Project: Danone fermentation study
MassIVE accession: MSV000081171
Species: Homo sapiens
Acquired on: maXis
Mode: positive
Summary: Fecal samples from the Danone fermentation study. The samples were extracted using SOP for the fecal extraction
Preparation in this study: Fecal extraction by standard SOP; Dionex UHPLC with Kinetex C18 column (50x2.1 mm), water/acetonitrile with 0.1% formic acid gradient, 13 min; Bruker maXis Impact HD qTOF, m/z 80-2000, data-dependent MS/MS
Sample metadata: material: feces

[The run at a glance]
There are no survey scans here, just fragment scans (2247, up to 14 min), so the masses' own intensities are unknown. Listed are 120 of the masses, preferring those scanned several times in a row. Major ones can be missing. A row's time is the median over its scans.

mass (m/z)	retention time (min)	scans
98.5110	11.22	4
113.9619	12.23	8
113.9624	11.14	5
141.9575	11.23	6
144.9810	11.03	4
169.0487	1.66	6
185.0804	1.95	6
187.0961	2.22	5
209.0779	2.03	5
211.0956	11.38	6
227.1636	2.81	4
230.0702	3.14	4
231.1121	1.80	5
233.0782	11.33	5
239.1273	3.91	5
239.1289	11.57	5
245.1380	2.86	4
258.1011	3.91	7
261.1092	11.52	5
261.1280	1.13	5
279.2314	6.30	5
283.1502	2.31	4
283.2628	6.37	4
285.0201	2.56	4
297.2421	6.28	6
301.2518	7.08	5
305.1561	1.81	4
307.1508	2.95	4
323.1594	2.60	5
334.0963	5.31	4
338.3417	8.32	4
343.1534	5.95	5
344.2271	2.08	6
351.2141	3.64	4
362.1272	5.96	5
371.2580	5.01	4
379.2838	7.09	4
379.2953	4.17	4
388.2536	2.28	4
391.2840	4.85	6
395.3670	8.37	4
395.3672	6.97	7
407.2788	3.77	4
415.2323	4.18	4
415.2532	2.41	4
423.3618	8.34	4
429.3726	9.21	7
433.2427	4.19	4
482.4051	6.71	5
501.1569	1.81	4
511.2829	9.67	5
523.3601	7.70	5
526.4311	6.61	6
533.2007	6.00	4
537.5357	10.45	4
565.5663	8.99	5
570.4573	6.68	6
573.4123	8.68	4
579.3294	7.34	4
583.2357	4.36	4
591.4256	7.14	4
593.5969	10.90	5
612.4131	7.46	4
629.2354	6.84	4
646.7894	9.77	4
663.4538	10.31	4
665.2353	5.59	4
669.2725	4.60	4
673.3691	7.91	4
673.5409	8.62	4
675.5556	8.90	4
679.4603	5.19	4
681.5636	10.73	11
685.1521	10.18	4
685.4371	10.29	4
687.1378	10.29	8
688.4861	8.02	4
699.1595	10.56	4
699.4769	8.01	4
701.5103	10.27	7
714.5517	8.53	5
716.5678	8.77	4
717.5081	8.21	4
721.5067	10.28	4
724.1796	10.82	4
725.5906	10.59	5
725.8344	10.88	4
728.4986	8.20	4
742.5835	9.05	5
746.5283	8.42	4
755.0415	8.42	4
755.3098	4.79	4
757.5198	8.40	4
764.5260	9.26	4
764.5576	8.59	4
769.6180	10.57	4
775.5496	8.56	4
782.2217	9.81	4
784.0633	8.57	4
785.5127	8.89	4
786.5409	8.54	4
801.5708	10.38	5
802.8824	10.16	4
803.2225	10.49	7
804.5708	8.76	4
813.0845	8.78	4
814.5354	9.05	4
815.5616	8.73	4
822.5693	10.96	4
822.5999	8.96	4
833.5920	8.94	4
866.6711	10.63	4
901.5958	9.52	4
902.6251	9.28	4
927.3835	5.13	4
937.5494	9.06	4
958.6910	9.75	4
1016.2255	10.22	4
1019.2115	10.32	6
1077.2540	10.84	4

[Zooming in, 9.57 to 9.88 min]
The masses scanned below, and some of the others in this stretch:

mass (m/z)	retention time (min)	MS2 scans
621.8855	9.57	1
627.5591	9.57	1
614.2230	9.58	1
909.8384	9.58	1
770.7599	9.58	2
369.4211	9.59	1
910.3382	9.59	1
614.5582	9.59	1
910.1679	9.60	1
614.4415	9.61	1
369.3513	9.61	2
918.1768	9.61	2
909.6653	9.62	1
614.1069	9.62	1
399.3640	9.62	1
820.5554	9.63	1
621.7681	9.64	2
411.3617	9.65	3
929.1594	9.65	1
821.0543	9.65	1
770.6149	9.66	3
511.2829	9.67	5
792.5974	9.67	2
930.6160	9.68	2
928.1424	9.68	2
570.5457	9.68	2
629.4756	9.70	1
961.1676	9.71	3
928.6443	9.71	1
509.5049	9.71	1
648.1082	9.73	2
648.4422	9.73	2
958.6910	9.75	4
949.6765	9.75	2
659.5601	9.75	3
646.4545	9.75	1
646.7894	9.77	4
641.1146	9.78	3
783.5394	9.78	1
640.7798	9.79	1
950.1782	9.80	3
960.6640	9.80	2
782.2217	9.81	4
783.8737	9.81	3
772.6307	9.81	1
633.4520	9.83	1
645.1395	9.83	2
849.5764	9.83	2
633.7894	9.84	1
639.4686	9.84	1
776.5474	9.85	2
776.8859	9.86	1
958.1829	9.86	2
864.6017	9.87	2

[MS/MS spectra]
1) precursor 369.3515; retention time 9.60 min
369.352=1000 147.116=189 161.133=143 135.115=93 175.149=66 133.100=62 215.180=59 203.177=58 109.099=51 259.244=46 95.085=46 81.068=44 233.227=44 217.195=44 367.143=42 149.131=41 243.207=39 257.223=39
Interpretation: Ion formula C27H45+; adduct and structure open. This scan alone may not settle the call.

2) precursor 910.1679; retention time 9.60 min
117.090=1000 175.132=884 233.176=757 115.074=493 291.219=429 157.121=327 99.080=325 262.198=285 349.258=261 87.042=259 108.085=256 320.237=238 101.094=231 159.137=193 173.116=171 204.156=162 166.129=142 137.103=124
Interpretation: Fragments with one fitting formula: 159.137 C9H19O2+, 117.090 C6H13O2+, 99.080 C6H11O+. No formula scored well. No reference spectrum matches.

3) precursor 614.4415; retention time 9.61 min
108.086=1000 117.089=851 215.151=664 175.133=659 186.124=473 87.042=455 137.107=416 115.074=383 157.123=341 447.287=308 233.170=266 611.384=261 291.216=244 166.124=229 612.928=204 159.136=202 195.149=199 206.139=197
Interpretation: Fragments with one fitting formula: 137.107 C8H13N2+, 115.074 C6H11O2+. No formula scored well. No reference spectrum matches.

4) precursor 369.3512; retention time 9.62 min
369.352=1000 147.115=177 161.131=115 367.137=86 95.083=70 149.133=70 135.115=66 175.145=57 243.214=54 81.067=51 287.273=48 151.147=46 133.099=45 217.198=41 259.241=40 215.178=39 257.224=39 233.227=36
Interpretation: Ion formula C27H45+; adduct and structure open.

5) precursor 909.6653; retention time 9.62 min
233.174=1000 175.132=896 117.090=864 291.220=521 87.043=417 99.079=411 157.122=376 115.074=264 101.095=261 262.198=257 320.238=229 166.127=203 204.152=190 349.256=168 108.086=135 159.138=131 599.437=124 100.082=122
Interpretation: Fragments with one fitting formula: 157.122 C9H17O2+, 87.043 C4H7O2+. No formula scored well. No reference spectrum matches.

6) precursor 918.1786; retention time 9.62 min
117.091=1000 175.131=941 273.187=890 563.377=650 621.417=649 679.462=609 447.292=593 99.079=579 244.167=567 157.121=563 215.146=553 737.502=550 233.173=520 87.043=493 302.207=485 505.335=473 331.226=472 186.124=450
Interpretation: Fragments with one fitting formula: 157.121 C9H17O2+. No formula scored well. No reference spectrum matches.

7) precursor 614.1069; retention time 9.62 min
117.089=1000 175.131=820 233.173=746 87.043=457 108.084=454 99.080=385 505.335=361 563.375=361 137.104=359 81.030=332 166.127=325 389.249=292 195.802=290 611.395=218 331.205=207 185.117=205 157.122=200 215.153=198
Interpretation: Fragments with one fitting formula: 157.122 C9H17O2+, 99.080 C6H11O+. No formula scored well. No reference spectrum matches.

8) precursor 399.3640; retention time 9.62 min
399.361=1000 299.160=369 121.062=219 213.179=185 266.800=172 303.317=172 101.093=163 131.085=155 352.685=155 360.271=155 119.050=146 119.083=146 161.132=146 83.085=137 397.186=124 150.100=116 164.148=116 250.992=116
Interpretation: Fragments with one fitting formula: 161.132 C12H17+, 131.085 C10H11+, 83.085 C6H11+. No formula scored well. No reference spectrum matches.

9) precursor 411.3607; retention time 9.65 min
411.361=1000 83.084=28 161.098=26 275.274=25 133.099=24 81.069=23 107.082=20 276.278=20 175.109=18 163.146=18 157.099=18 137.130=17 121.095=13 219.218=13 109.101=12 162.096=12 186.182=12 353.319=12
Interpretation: Ion formula C29H47O+; adduct and structure open. This scan alone may not settle the call.

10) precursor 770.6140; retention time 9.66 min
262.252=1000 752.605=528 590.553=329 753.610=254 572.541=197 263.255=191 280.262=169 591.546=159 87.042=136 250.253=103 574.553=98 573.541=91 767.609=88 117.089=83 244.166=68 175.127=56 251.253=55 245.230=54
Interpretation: C44H84NO9+; most likely C44H83NO9 as [M+H]+. No structure assigned. This scan alone may not settle the call.
Fragment ions:
  m/z 591.546 C42H71O+
  m/z 574.553 C38H72NO2+
  m/z 573.541 C35H73O5+
  m/z 280.262 C18H34NO+
  m/z 262.252 C18H32N+

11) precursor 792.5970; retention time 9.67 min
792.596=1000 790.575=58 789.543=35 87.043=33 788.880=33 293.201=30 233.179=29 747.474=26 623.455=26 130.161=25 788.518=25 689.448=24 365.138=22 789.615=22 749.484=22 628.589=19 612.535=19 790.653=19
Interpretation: Elutes with scan 10, and the two masses fit one molecule, C44H83NO9, as [M+H]+ there and [M+Na]+ here. That would make the ion C44H83NNaO9+.

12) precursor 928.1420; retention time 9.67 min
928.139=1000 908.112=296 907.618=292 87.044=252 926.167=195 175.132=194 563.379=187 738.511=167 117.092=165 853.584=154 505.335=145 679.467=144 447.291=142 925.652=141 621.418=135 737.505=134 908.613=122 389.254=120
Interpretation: Fragments with one fitting formula: 87.044 C4H7O2+. No formula scored well. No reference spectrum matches.

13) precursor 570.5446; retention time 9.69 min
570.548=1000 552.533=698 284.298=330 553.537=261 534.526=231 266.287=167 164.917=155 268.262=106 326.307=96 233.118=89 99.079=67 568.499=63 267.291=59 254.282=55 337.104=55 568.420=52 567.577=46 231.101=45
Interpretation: Mass differences fit H2O to 552.533. No formula scored well. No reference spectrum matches.

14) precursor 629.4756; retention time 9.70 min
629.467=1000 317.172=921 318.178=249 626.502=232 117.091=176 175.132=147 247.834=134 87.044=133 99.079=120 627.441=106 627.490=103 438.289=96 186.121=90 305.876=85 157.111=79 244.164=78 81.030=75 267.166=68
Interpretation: Fragments with one fitting formula: 117.091 C6H13O2+, 87.044 C4H7O2+. No formula scored well. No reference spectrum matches.

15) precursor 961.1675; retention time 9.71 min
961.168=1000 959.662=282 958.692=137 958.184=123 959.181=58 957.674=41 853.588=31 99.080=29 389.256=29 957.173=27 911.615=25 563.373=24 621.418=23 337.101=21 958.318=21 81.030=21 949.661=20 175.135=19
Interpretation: Fragments with one fitting formula: 99.080 C6H11O+. No formula scored well. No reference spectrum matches.

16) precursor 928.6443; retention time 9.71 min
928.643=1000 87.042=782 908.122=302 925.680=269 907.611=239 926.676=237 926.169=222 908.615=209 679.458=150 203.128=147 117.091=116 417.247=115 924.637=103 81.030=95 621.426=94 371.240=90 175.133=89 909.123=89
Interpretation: No formula scored well. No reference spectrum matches.

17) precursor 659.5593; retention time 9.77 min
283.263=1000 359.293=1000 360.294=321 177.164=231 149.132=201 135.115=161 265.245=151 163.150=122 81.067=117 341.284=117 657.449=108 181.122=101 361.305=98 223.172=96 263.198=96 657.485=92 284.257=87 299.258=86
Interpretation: Ion formula probably C42H75O5+.
Fragment ions:
  m/z 359.293 C24H39O2+
  m/z 283.263 C18H35O2+
  m/z 181.122 C11H17O2+
  m/z 149.132 C11H17+
  m/z 135.115 C10H15+

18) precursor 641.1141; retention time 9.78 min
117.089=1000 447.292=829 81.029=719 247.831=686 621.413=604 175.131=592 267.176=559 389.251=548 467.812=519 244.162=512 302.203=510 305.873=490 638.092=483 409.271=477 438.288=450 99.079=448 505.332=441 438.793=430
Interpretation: Ion formula probably C30H25O16+. This scan alone may not settle the call. Some main peaks are unassigned, so the spectrum may be mixed.

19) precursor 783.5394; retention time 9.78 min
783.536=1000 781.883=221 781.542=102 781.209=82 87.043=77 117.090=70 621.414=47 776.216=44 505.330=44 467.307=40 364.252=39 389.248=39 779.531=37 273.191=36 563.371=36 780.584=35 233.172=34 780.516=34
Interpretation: Fragments with one fitting formula: 117.090 C6H13O2+, 87.043 C4H7O2+. No formula scored well. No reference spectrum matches.

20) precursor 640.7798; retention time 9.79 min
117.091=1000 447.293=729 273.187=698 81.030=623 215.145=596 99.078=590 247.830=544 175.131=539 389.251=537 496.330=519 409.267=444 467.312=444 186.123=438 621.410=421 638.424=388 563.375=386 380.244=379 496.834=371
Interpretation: Fragments with one fitting formula: 117.091 C6H13O2+. No formula scored well. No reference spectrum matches.

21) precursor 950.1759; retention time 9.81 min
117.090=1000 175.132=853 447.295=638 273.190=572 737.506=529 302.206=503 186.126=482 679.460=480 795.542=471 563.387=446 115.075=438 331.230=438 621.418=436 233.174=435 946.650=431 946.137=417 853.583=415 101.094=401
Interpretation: Fragments with one fitting formula: 117.090 C6H13O2+, 115.075 C6H11O2+. No formula scored well. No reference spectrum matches.

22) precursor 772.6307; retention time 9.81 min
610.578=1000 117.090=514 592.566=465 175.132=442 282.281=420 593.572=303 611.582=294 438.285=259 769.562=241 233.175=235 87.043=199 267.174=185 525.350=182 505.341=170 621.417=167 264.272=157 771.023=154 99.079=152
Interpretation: Mass differences fit C6H12O6 to 592.566. Fragments with one fitting formula: 87.043 C4H7O2+. No formula scored well. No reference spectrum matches.

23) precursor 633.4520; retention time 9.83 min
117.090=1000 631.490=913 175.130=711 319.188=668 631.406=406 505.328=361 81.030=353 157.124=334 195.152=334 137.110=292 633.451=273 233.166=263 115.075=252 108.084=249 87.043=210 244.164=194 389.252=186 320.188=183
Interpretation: Fragments with one fitting formula: 117.090 C6H13O2+, 115.075 C6H11O2+, 87.043 C4H7O2+. No formula scored well. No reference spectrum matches.

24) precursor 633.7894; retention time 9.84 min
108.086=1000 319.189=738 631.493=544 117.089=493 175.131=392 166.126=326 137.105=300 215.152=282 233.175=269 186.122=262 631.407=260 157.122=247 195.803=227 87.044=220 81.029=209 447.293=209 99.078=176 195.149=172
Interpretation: Fragments with one fitting formula: 157.122 C9H17O2+, 87.044 C4H7O2+. No formula scored well. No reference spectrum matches.

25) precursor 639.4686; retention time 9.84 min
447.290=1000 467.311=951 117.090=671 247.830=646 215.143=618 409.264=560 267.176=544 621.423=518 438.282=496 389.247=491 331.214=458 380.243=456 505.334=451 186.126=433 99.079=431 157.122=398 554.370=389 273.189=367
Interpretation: Fragments with one fitting formula: 157.122 C9H17O2+, 117.090 C6H13O2+. No formula scored well. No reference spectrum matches.

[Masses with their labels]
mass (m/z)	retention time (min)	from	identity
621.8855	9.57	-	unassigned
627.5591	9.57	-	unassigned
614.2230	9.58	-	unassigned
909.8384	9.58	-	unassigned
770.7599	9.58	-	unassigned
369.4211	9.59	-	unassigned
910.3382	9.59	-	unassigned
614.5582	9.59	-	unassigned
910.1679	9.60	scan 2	unassigned
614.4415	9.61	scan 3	unassigned
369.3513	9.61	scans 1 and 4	probably C27H45+
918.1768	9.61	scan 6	unassigned
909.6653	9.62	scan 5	unassigned
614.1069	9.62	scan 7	unassigned
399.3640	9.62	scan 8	unassigned
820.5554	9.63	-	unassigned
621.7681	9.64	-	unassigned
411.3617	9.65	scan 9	probably C29H47O+
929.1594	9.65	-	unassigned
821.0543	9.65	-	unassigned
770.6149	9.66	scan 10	probably C44H83NO9 [M+H]+
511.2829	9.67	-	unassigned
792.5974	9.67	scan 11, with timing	probably [M+Na]+ of the molecule that gives 770.6149 (C44H83NO9)
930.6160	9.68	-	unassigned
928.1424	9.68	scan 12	unassigned
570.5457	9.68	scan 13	unassigned
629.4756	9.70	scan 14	unassigned
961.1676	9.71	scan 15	unassigned
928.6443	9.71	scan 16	unassigned
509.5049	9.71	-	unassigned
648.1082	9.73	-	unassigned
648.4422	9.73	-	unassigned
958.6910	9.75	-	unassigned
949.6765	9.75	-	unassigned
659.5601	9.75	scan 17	tentatively C42H75O5+
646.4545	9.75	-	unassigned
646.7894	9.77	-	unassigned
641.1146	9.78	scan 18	tentatively C30H25O16+ (the spectrum may be mixed)
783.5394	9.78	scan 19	unassigned
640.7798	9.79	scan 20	unassigned
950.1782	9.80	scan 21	unassigned
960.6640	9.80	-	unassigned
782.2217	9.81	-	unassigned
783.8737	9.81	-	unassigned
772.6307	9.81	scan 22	unassigned
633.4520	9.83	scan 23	unassigned
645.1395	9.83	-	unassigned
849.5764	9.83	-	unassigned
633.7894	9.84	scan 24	unassigned
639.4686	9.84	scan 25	unassigned
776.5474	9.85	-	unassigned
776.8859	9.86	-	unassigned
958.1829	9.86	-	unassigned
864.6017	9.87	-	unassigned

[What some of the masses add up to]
- At 9.66 min, 2 masses probably come from one molecule, C44H83NO9: 770.6149 [M+H]+ and 792.5974 [M+Na]+.